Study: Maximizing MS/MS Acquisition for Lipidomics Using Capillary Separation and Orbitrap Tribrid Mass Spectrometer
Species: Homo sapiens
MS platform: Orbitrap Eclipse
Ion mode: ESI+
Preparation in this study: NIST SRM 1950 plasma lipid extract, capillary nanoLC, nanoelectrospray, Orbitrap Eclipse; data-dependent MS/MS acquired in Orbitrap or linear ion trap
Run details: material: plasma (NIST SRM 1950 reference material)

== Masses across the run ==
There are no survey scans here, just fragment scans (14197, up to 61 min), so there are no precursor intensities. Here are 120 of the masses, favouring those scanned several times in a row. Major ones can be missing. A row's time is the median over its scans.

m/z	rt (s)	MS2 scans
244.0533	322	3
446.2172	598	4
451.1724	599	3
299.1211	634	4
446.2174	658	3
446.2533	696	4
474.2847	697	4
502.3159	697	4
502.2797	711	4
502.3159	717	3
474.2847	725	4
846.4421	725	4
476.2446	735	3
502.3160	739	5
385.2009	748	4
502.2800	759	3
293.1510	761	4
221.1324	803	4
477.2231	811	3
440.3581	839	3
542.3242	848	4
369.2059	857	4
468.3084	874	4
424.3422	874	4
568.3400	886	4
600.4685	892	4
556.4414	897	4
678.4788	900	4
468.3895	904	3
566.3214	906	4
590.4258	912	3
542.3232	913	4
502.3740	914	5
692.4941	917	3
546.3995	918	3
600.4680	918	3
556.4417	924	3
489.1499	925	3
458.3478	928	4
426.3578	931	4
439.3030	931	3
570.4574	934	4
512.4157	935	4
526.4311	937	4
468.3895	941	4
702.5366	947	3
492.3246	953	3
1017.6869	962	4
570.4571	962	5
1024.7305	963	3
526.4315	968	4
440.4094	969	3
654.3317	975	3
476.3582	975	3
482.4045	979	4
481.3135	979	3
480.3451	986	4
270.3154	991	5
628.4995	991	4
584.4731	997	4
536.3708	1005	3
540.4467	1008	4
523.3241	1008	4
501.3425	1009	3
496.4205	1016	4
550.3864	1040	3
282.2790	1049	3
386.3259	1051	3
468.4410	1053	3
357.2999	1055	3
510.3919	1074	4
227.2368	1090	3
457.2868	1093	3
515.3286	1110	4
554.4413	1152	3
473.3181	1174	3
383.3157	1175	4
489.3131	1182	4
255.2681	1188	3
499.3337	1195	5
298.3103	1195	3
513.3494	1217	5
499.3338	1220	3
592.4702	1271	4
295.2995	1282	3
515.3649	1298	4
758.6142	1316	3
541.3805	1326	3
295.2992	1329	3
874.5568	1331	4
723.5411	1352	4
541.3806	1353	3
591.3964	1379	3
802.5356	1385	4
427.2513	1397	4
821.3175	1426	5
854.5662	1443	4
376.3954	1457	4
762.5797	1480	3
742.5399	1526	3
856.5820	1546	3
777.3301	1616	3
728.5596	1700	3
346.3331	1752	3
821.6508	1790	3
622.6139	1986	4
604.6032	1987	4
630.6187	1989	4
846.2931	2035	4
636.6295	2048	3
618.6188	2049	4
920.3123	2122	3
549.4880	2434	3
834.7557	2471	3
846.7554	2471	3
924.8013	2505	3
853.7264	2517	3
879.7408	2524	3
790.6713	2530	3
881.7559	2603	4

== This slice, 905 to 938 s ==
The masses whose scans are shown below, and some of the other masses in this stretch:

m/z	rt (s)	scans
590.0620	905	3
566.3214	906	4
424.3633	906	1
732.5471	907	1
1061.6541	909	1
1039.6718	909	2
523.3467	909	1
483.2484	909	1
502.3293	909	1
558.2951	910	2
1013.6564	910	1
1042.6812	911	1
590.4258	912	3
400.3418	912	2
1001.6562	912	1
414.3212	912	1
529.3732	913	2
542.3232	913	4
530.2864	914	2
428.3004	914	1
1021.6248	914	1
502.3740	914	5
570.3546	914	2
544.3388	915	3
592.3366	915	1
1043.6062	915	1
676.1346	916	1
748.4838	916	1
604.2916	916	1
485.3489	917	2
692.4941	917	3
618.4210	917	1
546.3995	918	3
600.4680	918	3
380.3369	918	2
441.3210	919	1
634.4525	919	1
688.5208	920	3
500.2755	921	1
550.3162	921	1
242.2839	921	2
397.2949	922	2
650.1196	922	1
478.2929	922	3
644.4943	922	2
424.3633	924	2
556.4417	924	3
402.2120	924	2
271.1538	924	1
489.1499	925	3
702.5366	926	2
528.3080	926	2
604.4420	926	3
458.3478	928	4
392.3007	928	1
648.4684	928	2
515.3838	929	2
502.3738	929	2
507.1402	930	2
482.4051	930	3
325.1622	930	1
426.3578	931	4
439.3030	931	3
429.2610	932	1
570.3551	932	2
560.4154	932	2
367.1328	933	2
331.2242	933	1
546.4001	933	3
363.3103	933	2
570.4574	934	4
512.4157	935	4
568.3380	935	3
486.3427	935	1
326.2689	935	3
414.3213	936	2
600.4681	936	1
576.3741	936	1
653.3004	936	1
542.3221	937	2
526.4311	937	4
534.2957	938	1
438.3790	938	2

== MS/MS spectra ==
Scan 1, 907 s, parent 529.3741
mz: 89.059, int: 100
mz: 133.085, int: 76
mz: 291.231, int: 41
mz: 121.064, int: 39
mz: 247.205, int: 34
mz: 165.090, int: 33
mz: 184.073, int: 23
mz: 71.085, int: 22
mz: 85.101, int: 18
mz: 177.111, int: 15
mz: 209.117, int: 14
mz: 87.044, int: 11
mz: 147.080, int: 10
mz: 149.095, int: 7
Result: Ion C29H53O8+, likely [M+H]+ of C29H52O8; structure open.
Peaks: 71.085 = C5H11+; 85.101 = C6H13+; 87.044 = C4H7O2+; 121.064 = C8H9O+; 147.080 = C10H11O+; 149.095 = C10H13O+; 165.090 = C10H13O2+; 209.117 = C12H17O3+; 247.205 = C17H27O+; 291.231 = C19H31O2+
Chance of each structure for C29H52O8 [M+H]+: CCCCCCCCCc1ccc(OCCOCCOCCOCCOCCOCCOCCO)cc1, p=22%; CCCCCCC(C)(C)c1ccc(OCCOCCOCCOCCOCCOCCOCCO)cc1, p=15%; other, p=63%

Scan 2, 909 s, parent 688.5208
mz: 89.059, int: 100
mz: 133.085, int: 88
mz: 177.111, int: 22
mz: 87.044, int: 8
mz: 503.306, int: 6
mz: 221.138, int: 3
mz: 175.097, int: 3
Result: Ion C34H74NO12+, likely [M+NH4]+ of C34H70O12; structure open.
Peaks: 87.044 = C4H7O2+; 89.059 = C4H9O2+; 133.085 = C6H13O3+; 177.111 = C8H17O4+; 503.306 = C22H47O12+
Chance of each structure for C34H70O12 [M+NH4]+: CCCCCCCCCCCCOCCOCCOCCOCCOCCOCCOCCOCCOCCOCCOCCO, p=36%; CCCCCCCCCCC(C)OCCOCCOCCOCCOCCOCCOCCOCCOCCOCCOCCO (in silico), p=4%; other, p=60%

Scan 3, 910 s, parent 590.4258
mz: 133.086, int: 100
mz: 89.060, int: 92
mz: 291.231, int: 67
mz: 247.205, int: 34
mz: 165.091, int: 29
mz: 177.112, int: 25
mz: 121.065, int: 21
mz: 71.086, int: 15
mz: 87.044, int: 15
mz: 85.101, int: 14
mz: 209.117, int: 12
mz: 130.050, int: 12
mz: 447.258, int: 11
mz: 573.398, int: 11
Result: [M+NH4]+ of C31H56O9; a weak lead is CCCCCCCCCc1ccc(OCCOCCOCCOCCOCCOCCOCCOCCO)cc1 or something close to it.
Peaks: 71.086 = C5H11+; 85.101 = C6H13+; 87.044 = C4H7O2+; 121.065 = C8H9O+; 165.091 = C10H13O2+; 209.117 = C12H17O3+; 247.205 = C17H27O+; 291.231 = C19H31O2+; 447.258 = C22H39O9+; 573.398 = C31H57O9+ (NH3 lost)
Chance of each structure for C31H56O9 [M+NH4]+: CCCCCCCCCc1ccc(OCCOCCOCCOCCOCCOCCOCCOCCO)cc1, p=30%; CCCCCCC(C)(C)c1ccc(OCCOCCOCCOCCOCCOCCOCCOCCO)cc1, p=20%; other, p=50%

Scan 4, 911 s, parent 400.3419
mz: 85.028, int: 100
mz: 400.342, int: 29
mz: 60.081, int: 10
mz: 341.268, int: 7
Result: Ion formula C23H46NO4+; adduct and structure open. Likely class: Fatty Acyls.
Peaks: 60.081 = C3H10N+; 85.028 = C4H5O2+; 341.268 = C20H37O4+ (C3H9N lost); 400.342 = C23H46NO4+ (precursor)

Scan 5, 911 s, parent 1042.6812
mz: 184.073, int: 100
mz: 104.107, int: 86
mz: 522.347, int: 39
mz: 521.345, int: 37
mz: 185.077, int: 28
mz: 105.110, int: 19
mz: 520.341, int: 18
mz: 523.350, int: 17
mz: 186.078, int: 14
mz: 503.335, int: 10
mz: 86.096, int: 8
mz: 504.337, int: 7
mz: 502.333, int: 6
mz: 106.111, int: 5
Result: Fragments with one fitting formula: 104.107 C5H14NO+, 86.096 C5H12N+. Commonly read as 104.107 (choline), though other structures fit. Formula: undetermined. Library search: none.

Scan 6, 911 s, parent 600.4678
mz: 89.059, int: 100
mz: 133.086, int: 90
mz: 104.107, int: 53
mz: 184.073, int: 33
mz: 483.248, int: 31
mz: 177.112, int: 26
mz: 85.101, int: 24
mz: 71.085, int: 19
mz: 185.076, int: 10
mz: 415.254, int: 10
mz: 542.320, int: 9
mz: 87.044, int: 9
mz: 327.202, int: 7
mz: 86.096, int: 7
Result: Fragments with one fitting formula: 133.086 C6H13O3+, 104.107 C5H14NO+, 89.059 C4H9O2+, 87.044 C4H7O2+, 86.096 C5H12N+, 85.101 C6H13+, 71.085 C5H11+. Commonly read as 133.086 (polyethylene glycol unit), 104.107 (choline), 89.059 (polyethylene glycol unit), though other structures fit. Formula: undetermined. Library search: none.

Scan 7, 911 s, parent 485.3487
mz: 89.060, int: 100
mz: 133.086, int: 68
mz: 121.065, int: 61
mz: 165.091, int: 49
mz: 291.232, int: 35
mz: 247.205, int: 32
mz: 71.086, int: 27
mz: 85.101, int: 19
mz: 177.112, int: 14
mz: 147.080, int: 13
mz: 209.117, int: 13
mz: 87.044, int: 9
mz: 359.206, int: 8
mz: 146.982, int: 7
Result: [M+H]+ of C27H48O7; a weak lead is CCCCCCCCCc1ccc(OCCOCCOCCOCCOCCOCCO)cc1 or something close to it. Likely class: Phenol ethers.
Peaks: 71.086 = C5H11+; 85.101 = C6H13+; 87.044 = C4H7O2+; 121.065 = C8H9O+; 147.080 = C10H11O+; 165.091 = C10H13O2+; 209.117 = C12H17O3+; 247.205 = C17H27O+; 291.232 = C19H31O2+; 359.206 = C18H31O7+
Chance of each structure for C27H48O7 [M+H]+: CCCCCCCCCc1ccc(OCCOCCOCCOCCOCCOCCO)cc1, p=32%; CCCCCCC(C)(C)c1ccc(OCCOCCOCCOCCOCCOCCO)cc1, p=12%; CCC(C)CCC(CC)c1ccc(OCCOCCOCCOCCOCCOCCO)cc1, p=4%; other, p=52%

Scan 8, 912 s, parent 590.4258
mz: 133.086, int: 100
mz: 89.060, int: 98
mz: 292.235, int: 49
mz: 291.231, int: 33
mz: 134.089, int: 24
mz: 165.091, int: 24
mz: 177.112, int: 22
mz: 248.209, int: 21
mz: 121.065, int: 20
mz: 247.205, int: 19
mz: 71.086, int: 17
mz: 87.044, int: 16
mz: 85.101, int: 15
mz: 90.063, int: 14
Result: [M+NH4]+ of C31H56O9; a weak lead is CCCCCCCCCc1ccc(OCCOCCOCCOCCOCCOCCOCCOCCO)cc1 or something close to it.
Peaks: 71.086 = C5H11+; 85.101 = C6H13+; 87.044 = C4H7O2+; 121.065 = C8H9O+; 165.091 = C10H13O2+; 247.205 = C17H27O+; 291.231 = C19H31O2+
Chance of each structure for C31H56O9 [M+NH4]+: CCCCCCCCCc1ccc(OCCOCCOCCOCCOCCOCCOCCOCCO)cc1, p=42%; CCCCCCC(C)(C)c1ccc(OCCOCCOCCOCCOCCOCCOCCOCCO)cc1, p=7%; CCC(C)CCC(CC)c1ccc(OCCOCCOCCOCCOCCOCCOCCOCCO)cc1, p=3%; other, p=48%

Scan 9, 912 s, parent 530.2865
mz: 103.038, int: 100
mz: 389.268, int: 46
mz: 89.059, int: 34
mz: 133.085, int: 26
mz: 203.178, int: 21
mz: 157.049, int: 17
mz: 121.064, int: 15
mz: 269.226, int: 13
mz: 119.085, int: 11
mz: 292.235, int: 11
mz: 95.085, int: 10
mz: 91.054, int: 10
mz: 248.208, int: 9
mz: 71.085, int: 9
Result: Ion formula C26H45NO8P+; adduct and structure open. A better scan would help confirm this.
Peaks: 71.085 = C5H11+; 89.059 = C4H9O2+; 91.054 = C7H7+; 95.085 = C7H11+; 103.038 = C4H7O3+; 119.085 = C9H11+; 121.064 = C8H9O+; 133.085 = C6H13O3+; 157.049 = C7H9O4+; 203.178 = C15H23+; 269.226 = C20H29+; 389.268 = C24H37O4+

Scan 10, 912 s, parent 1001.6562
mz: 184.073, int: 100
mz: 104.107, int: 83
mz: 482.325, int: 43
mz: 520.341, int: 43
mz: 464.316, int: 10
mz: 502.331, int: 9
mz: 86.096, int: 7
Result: Fragments with one fitting formula: 104.107 C5H14NO+, 86.096 C5H12N+. Commonly read as 104.107 (choline), though other structures fit. Formula: undetermined. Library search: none.

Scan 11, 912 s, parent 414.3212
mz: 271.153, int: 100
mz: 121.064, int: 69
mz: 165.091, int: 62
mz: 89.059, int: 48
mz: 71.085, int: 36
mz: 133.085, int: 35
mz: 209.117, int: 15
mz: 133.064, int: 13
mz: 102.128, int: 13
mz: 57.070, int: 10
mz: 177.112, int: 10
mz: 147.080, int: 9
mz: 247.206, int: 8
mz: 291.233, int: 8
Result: Ion C23H44NO5+, likely [M+NH4]+ of C23H40O5; structure open.
Peaks: 57.070 = C4H9+; 71.085 = C5H11+; 121.064 = C8H9O+; 133.064 = C9H9O+; 147.080 = C10H11O+; 165.091 = C10H13O2+; 209.117 = C12H17O3+; 271.153 = C14H23O5+

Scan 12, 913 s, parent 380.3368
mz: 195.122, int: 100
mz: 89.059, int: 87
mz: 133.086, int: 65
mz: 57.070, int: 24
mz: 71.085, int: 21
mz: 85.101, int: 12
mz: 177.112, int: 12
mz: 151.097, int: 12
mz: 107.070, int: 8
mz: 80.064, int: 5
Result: [M+NH4]+ of C20H42O5; a weak lead is 3,6,9,12-Tetraoxatetracosan-1-ol, CCCCCCCCCCCCOCCOCCOCCOCCO or something close to it. Likely class: Organooxygen compounds.
Peaks: 57.070 = C4H9+; 71.085 = C5H11+; 85.101 = C6H13+; 107.070 = C4H11O3+; 151.097 = C6H15O4+; 195.122 = C8H19O5+

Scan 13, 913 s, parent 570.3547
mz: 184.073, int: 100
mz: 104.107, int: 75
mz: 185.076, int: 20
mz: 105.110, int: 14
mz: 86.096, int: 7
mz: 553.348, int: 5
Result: [M+H]+ of LPC 22:5, C30H52NO7P (rule-based lipid annotation).
Peaks: 86.096 = C5H12N+; 104.107 = C5H14NO+; 184.073 = C5H15NO4P+

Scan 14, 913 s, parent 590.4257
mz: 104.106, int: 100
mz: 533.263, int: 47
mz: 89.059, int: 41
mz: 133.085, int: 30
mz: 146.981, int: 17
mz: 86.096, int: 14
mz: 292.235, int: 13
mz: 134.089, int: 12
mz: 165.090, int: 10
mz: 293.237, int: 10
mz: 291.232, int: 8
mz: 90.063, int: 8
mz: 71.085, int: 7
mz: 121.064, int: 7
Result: Best ion formula, uncertain: C31H60NO9+.
Peaks: 71.085 = C5H11+; 121.064 = C8H9O+; 165.090 = C10H13O2+; 291.232 = C19H31O2+

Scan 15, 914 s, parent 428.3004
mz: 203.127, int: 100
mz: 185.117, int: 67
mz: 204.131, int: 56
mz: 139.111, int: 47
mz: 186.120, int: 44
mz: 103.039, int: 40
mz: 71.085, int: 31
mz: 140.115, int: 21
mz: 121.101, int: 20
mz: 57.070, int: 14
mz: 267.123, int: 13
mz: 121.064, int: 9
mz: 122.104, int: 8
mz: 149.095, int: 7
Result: Best ion formula, uncertain: C23H42NO6+. A better scan would help confirm this.
Peaks: 57.070 = C4H9+; 71.085 = C5H11+; 103.039 = C4H7O3+; 121.064 = C8H9O+; 121.101 = C9H13+; 139.111 = C9H15O+; 149.095 = C10H13O+; 185.117 = C10H17O3+; 203.127 = C10H19O4+

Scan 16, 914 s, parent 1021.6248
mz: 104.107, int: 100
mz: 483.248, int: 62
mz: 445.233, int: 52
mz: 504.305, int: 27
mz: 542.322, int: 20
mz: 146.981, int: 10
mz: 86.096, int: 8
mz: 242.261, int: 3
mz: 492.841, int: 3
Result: Fragments with one fitting formula: 104.107 C5H14NO+, 86.096 C5H12N+. Commonly read as 104.107 (choline), though other structures fit. Formula: undetermined. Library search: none.

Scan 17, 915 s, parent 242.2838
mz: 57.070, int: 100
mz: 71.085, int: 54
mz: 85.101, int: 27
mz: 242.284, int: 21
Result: Ion formula C16H36N+; adduct and structure open.
Peaks: 57.070 = C4H9+; 71.085 = C5H11+; 85.101 = C6H13+; 242.284 = C16H36N+ (precursor)

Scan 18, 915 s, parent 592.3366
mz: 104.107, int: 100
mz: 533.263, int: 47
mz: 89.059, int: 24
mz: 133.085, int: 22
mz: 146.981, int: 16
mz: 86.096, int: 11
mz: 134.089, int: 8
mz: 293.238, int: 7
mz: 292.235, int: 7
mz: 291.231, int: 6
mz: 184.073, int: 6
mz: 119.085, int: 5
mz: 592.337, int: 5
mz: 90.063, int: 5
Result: Comes out with scan 13, and together they fit one molecule, C30H52NO7P, as [M+H]+ there and [M+Na]+ here. Likely the lipid LPC 22:5 (C30H52NO7P, [M+Na]+).
Peaks: 86.096 = C5H12N+; 104.107 = C5H14NO+; 119.085 = C9H11+; 146.981 = C2H5NaO4P+; 291.231 = C19H31O2+; 533.263 = C27H43NaO7P+ (C3H9N lost); 592.337 = C30H52NNaO7P+ (precursor)

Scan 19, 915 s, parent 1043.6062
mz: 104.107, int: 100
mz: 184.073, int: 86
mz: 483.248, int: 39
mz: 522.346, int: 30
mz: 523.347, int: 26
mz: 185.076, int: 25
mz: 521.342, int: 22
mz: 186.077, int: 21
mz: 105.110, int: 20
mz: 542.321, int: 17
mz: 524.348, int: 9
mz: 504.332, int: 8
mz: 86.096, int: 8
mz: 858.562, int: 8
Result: Fragments with one fitting formula: 104.107 C5H14NO+, 86.096 C5H12N+. Commonly read as 104.107 (choline), though other structures fit. Formula: undetermined. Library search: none.

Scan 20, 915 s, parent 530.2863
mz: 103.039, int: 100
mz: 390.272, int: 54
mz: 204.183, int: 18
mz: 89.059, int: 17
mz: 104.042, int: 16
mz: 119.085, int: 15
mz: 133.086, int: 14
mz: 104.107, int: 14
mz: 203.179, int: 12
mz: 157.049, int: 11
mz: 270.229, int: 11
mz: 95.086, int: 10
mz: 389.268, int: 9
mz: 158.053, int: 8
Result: Fragments with one fitting formula: 157.049 C7H9O4+, 133.086 C6H13O3+, 119.085 C9H11+, 104.107 C5H14NO+, 103.039 C4H7O3+, 95.086 C7H11+, 89.059 C4H9O2+. Commonly read as 89.059 (polyethylene glycol unit), though other structures fit. Ranked ion formulas (unconfirmed): C28H40N3O7+, score 0.34. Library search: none.

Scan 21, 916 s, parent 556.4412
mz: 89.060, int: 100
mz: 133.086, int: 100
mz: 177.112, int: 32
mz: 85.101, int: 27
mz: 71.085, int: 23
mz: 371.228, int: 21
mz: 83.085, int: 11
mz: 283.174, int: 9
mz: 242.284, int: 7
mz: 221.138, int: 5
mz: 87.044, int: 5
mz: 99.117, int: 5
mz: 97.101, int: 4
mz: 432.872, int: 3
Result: [M+NH4]+ of C28H58O9; a weak lead is Octaethylene glycol monododecyl ether, CCCCCCCCCCCCOCCOCCOCCOCCOCCOCCOCCOCCO or something close to it. Likely class: Organooxygen compounds.
Peaks: 71.085 = C5H11+; 83.085 = C6H11+; 85.101 = C6H13+; 87.044 = C4H7O2+; 89.060 = C4H9O2+; 97.101 = C7H13+; 99.117 = C7H15+; 133.086 = C6H13O3+; 177.112 = C8H17O4+; 221.138 = C10H21O5+; 242.284 = C16H36N+; 283.174 = C12H27O7+; 371.228 = C16H35O9+

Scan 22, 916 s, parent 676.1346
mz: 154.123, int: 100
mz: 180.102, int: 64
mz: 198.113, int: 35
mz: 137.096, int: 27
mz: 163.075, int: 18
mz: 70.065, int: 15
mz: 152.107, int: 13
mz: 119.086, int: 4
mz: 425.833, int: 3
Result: Ranked ion formulas (unconfirmed): C26H30NO20+, score 0.51. Assuming C26H30NO20+: fragments: 198.113 C10H16NO3+, 180.102 C10H14NO2+, 163.075 C10H11O2+, 154.123 C9H16NO+, 152.107 C9H14NO+, 137.096 C9H13O+, 70.065 C4H8N+. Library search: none.

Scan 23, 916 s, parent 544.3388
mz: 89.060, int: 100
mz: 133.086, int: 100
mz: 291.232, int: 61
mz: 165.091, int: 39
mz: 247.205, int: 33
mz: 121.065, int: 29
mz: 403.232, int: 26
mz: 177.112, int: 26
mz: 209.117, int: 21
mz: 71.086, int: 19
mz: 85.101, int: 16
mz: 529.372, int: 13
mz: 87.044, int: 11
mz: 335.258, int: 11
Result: Ion formula C28H51NO7P+; adduct and structure open. A better scan would help confirm this.
Peaks: 71.086 = C5H11+; 85.101 = C6H13+; 87.044 = C4H7O2+; 121.065 = C8H9O+; 165.091 = C10H13O2+; 209.117 = C12H17O3+; 247.205 = C17H27O+; 291.232 = C19H31O2+; 335.258 = C21H35O3+

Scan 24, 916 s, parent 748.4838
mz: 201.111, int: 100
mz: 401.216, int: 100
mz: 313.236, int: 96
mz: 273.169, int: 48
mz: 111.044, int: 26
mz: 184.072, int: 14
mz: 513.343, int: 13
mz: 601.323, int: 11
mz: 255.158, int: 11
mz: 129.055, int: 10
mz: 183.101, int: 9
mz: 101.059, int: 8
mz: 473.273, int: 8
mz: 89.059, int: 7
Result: Ion C38H70NO13+, likely [M+NH4]+ of C38H66O13; structure open.
Peaks: 89.059 = C4H9O2+; 101.059 = C5H9O2+; 111.044 = C6H7O2+; 129.055 = C6H9O3+; 183.101 = C10H15O3+; 201.111 = C10H17O4+; 255.158 = C14H23O4+; 273.169 = C14H25O5+; 313.236 = C18H33O4+; 401.216 = C20H33O8+; 473.273 = C24H41O9+

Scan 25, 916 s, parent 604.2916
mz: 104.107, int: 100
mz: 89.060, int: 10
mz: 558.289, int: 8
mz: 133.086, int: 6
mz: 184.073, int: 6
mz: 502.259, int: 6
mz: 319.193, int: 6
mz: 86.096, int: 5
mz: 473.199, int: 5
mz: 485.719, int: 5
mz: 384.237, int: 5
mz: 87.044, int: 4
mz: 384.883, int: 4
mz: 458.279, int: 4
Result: Ranked ion formulas (unconfirmed): C35H42NO8+, score 0.59. The first would be C35H41NO8 as [M+H]+. Assuming C35H42NO8+: fragments: 502.259 C31H36NO5+, 384.237 C20H34NO6+, 104.107 C5H14NO+, 87.044 C4H7O2+, 86.096 C5H12N+. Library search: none.

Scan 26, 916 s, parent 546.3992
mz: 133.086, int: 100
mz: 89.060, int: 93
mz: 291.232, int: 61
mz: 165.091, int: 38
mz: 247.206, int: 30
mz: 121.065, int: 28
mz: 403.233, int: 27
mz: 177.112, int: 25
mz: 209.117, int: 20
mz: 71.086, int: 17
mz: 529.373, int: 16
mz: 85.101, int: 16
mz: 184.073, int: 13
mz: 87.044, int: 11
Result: Appears at about the same time as scan 1, and the two masses fit one molecule, C29H52O8, as [M+H]+ there and [M+NH4]+ here. So this ion is probably C29H56NO8+.
Peaks: 71.086 = C5H11+; 85.101 = C6H13+; 87.044 = C4H7O2+; 121.065 = C8H9O+; 165.091 = C10H13O2+; 209.117 = C12H17O3+; 247.206 = C17H27O+; 291.232 = C19H31O2+; 403.233 = C20H35O8+; 529.373 = C29H53O8+ (NH3 lost)

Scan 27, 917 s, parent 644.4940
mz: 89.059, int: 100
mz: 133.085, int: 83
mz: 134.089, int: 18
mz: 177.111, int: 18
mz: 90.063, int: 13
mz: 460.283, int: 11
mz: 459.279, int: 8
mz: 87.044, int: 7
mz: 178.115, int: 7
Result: Ion C32H70NO11+, likely [M+NH4]+ of C32H66O11; structure open.
Peaks: 87.044 = C4H7O2+; 89.059 = C4H9O2+; 133.085 = C6H13O3+; 177.111 = C8H17O4+; 459.279 = C20H43O11+
Chance of each structure for C32H66O11 [M+NH4]+: CCCCCCCCCCCCOCCOCCOCCOCCOCCOCCOCCOCCOCCOCCO, p=37%; CC(C)CC(C)CC(CC(C)C)OCCOCCOCCOCCOCCOCCOCCOCCOCCOCCO, p=6%; CCCCCCCCCCC(C)OCCOCCOCCOCCOCCOCCOCCOCCOCCOCCO (in silico), p=4%; other, p=53%

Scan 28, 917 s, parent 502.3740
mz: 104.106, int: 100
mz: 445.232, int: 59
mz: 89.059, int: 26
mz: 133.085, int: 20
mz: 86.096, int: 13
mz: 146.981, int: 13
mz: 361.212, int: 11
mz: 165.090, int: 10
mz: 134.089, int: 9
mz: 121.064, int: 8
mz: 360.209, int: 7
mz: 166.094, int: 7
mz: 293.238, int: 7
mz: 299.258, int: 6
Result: Elutes with scan 7, and the two masses fit one molecule, C27H48O7, as [M+H]+ there and [M+NH4]+ here. That would make the ion C27H52NO7+.
Peaks: 86.096 = C5H12N+; 104.106 = C5H14NO+; 121.064 = C8H9O+; 165.090 = C10H13O2+; 299.258 = C18H35O3+

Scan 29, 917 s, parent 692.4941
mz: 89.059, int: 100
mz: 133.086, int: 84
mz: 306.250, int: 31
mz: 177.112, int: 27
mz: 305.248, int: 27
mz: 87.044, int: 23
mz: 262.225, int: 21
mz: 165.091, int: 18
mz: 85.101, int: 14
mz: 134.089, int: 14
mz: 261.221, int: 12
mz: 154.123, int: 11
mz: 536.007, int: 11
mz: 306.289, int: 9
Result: Ion C36H70NO11+, likely [M+NH4]+ of C36H66O11; structure open.
Peaks: 85.101 = C6H13+; 87.044 = C4H7O2+; 89.059 = C4H9O2+; 133.086 = C6H13O3+; 165.091 = C10H13O2+; 177.112 = C8H17O4+; 261.221 = C18H29O+; 305.248 = C20H33O2+
Chance of each structure for C36H66O11 [M+NH4]+: CCCCCCCCCCc1ccc(OCCOCCOCCOCCOCCOCCOCCOCCOCCOCCO)cc1 (in silico), p=11%; CCCCCCCCCCc1ccccc1OCCOCCOCCOCCOCCOCCOCCOCCOCCOCCO, p=3%; other, p=86%

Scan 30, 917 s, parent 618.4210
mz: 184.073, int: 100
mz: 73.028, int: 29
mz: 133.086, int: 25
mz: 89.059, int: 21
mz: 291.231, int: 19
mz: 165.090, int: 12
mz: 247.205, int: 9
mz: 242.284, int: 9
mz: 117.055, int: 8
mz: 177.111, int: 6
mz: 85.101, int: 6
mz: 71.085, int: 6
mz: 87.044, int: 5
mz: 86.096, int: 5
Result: Fragments with one fitting formula: 133.086 C6H13O3+, 117.055 C5H9O3+, 89.059 C4H9O2+, 87.044 C4H7O2+, 86.096 C5H12N+, 85.101 C6H13+, 73.028 C3H5O2+, 71.085 C5H11+. Commonly read as 133.086 (polyethylene glycol unit), 89.059 (polyethylene glycol unit), though other structures fit. Formula: undetermined. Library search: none.

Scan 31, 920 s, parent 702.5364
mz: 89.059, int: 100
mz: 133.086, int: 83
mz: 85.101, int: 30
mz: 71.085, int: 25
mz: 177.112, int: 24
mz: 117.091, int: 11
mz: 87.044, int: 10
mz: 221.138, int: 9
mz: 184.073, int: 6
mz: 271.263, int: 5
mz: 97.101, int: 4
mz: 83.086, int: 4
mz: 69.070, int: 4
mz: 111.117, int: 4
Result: Ion C35H76NO12+, likely [M+NH4]+ of C35H72O12; structure open.
Peaks: 71.085 = C5H11+; 83.086 = C6H11+; 85.101 = C6H13+; 87.044 = C4H7O2+; 89.059 = C4H9O2+; 97.101 = C7H13+; 117.091 = C6H13O2+; 133.086 = C6H13O3+; 177.112 = C8H17O4+; 221.138 = C10H21O5+; 271.263 = C17H35O2+

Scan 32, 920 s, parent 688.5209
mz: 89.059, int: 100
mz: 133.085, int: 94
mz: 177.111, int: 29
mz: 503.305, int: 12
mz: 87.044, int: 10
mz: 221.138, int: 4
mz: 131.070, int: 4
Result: Level 3: related to the [M+NH4]+ ion of Polidocanol, CCCCCCCCCCCCOCCOCCOCCOCCOCCOCCOCCOCCOCCO, with +C4H8O2 (+88.0524 Da). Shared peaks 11, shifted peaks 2. Ion C34H74NO12+, neutral C34H70O12. The scaffold is a hypothesis.
Peaks: 87.044 = C4H7O2+; 89.059 = C4H9O2+; 131.070 = C6H11O3+; 133.085 = C6H13O3+; 177.111 = C8H17O4+; 221.138 = C10H21O5+; 503.305 = C22H47O12+

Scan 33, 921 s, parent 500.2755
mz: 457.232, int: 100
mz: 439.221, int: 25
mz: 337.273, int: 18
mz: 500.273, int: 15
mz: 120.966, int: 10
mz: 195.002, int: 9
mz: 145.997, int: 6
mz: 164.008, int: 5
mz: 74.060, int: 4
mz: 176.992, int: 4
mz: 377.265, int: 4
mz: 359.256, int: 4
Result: Tentatively the lipid LPE 18:2 (C23H44NO7P, [M+Na]+).
Peaks: 74.060 = C3H8NO+; 145.997 = C2H6NNaO3P+; 164.008 = C2H8NNaO4P+; 176.992 = C3H7NaO5P+; 195.002 = C3H9NaO6P+; 337.273 = C21H37O3+; 377.265 = C21H38NaO4+; 439.221 = C21H37NaO6P+ (C2H7NO lost); 457.232 = C21H39NaO7P+ (C2H5N lost); 500.273 = C23H44NNaO7P+ (precursor)

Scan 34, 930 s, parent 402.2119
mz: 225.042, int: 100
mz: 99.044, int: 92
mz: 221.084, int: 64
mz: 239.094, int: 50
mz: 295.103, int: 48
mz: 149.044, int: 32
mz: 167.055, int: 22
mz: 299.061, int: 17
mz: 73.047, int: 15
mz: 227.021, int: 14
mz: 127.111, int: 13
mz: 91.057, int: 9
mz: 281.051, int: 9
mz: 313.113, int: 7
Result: Likely siloxane background ion.

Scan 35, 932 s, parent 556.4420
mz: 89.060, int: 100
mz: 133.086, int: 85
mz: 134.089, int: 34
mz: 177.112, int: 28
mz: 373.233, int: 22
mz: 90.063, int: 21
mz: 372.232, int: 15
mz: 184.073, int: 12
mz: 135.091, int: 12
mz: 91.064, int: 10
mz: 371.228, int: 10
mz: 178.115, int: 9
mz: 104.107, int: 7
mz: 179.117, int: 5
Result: Likely Octaethylene glycol monododecyl ether, CCCCCCCCCCCCOCCOCCOCCOCCOCCOCCOCCOCCO or a close isomer (C28H58O9, [M+NH4]+).
Peaks: 89.060 = C4H9O2+; 133.086 = C6H13O3+; 177.112 = C8H17O4+

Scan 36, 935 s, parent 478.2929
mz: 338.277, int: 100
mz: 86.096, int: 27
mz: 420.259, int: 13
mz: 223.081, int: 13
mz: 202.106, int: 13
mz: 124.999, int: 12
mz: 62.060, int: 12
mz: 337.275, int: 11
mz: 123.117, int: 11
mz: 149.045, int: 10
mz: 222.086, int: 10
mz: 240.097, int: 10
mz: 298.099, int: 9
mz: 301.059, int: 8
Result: This mass peaks at the same time as that of scan 33, and the two masses fit one molecule, C23H44NO7P, as [M+Na]+ there and [M+H]+ here. So this ion is probably C23H45NO7P+.

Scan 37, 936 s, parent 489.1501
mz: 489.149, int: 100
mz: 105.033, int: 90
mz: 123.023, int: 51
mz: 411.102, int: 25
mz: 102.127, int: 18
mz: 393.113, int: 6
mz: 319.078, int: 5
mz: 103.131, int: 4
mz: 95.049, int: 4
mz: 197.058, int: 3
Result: Best ion formula, uncertain: C32H22FO4+.
Peaks: 105.033 = C7H5O+; 411.102 = C26H16FO4+ (C6H6 lost); 489.149 = C32H22FO4+ (precursor)

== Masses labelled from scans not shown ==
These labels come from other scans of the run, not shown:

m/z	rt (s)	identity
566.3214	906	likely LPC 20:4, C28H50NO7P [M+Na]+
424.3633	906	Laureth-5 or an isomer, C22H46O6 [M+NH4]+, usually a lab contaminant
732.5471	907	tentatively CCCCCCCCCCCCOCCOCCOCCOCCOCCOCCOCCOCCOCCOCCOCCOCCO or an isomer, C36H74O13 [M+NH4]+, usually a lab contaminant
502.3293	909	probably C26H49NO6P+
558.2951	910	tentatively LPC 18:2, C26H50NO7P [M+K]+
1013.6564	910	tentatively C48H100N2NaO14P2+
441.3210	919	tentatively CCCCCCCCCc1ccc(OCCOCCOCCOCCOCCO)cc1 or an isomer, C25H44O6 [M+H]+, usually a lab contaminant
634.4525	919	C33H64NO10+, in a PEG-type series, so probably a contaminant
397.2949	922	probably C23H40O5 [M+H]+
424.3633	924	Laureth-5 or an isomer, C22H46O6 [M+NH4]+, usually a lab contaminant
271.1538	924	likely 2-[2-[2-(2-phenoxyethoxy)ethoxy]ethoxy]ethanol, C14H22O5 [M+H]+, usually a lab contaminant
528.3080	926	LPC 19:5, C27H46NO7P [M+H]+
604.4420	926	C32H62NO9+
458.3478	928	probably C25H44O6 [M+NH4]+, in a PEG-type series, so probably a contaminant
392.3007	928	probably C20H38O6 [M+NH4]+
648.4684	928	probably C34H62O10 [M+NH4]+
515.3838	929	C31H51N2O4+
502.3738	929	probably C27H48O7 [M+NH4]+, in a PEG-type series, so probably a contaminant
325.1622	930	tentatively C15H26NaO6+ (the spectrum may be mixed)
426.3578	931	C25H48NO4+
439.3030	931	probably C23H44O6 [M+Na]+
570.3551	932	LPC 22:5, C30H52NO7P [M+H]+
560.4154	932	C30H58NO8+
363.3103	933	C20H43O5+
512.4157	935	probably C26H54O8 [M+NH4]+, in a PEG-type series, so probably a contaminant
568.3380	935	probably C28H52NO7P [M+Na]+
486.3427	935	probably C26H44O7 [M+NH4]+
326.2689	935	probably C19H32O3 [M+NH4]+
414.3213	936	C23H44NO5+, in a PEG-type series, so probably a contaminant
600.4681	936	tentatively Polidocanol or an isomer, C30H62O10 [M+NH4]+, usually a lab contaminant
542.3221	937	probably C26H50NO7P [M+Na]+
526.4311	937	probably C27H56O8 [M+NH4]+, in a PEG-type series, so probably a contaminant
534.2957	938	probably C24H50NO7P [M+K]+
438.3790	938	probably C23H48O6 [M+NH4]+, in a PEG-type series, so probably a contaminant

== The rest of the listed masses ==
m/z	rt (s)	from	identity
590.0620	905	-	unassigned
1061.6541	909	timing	probably [2M+Na]+ of the molecule that gives 558.2951 (tentatively LPC 18:2)
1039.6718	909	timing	probably [2M+H]+ of the molecule that gives 558.2951 (tentatively LPC 18:2)
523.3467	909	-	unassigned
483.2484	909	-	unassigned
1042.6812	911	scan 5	unassigned
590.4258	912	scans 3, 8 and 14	tentatively CCCCCCCCCc1ccc(OCCOCCOCCOCCOCCOCCOCCOCCO)cc1 or an isomer, C31H56O9 [M+NH4]+, usually a lab contaminant
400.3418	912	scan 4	C23H46NO4+
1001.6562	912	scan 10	unassigned
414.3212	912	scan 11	probably C23H40O5 [M+NH4]+, in a PEG-type series, so probably a contaminant
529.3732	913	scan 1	probably C29H52O8 [M+H]+
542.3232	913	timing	probably [M+Na]+ of the molecule that gives 558.2951 (tentatively LPC 18:2)
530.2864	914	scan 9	probably C26H45NO8P+
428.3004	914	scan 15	tentatively C23H42NO6+
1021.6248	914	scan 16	unassigned
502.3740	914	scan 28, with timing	probably [M+NH4]+ of the molecule that gives 485.3489 (tentatively CCCCCCCCCc1ccc(OCCOCCOCCOCCOCCOCCO)cc1 or an isomer), usually a lab contaminant
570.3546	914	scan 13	LPC 22:5, C30H52NO7P [M+H]+
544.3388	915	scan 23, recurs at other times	probably C28H51NO7P+ (perhaps background, or a peak's tail)
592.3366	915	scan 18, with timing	probably [M+Na]+ of the molecule that gives 570.3546 (LPC 22:5)
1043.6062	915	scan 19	unassigned
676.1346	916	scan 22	unassigned
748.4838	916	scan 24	probably C38H66O13 [M+NH4]+
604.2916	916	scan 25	unassigned
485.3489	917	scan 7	tentatively CCCCCCCCCc1ccc(OCCOCCOCCOCCOCCOCCO)cc1 or an isomer, C27H48O7 [M+H]+, usually a lab contaminant
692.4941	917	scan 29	probably C36H66O11 [M+NH4]+
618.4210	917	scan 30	unassigned
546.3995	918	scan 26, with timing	probably [M+NH4]+ of the molecule that gives 529.3732 (C29H52O8)
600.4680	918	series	probably a PEG-type polymer or detergent, in a series with steps of C2H4O
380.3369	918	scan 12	tentatively 3,6,9,12-Tetraoxatetracosan-1-ol or an isomer, C20H42O5 [M+NH4]+, usually a lab contaminant
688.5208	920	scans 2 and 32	probably C34H70O12 [M+NH4]+, in a PEG-type series, so probably a contaminant
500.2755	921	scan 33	tentatively LPE 18:2, C23H44NO7P [M+Na]+
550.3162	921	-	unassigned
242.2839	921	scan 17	C16H36N+
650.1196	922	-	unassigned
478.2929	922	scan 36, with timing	probably [M+H]+ of the molecule that gives 500.2755 (tentatively LPE 18:2)
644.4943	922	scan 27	probably C32H66O11 [M+NH4]+, in a PEG-type series, so probably a contaminant
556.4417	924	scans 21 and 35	likely Octaethylene glycol monododecyl ether or an isomer, C28H58O9 [M+NH4]+, usually a lab contaminant
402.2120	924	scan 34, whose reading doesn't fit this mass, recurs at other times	unassigned (perhaps background, or a peak's tail)
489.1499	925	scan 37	tentatively C32H22FO4+
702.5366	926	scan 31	probably C35H72O12 [M+NH4]+
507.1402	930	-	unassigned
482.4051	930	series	probably a PEG-type polymer or detergent, in a series with steps of C2H4O
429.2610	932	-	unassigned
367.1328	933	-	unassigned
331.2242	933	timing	probably [M+Na]+ of the molecule that gives 326.2689 (C19H32O3)
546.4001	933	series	probably a PEG-type polymer or detergent, in a series with steps of C2H4O
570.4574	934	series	probably a PEG-type polymer or detergent, in a series with steps of C2H4O
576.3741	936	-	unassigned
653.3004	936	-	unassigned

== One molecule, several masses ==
- At 910 s, 4 masses probably come from one molecule, tentatively LPC 18:2 (C26H50NO7P): 558.2951 [M+K]+, 542.3232 [M+Na]+, 1039.6718 [2M+H]+ and 1061.6541 [2M+Na]+.
- At 913 s, 2 masses probably come from one molecule, C29H52O8: 529.3732 [M+H]+ and 546.3995 [M+NH4]+.
- At 914 s, 2 masses probably come from one molecule, LPC 22:5 (C30H52NO7P): 570.3546 [M+H]+ and 592.3366 [M+Na]+.
- At 917 s, 2 masses probably come from one molecule, tentatively CCCCCCCCCc1ccc(OCCOCCOCCOCCOCCOCCO)cc1 or an isomer (C27H48O7), usually a lab contaminant: 485.3489 [M+H]+ and 502.3740 [M+NH4]+.
- At 921 s, 2 masses probably come from one molecule, tentatively LPE 18:2 (C23H44NO7P): 500.2755 [M+Na]+ and 478.2929 [M+H]+.
- At 935 s, 2 masses probably come from one molecule, C19H32O3: 326.2689 [M+NH4]+ and 331.2242 [M+Na]+.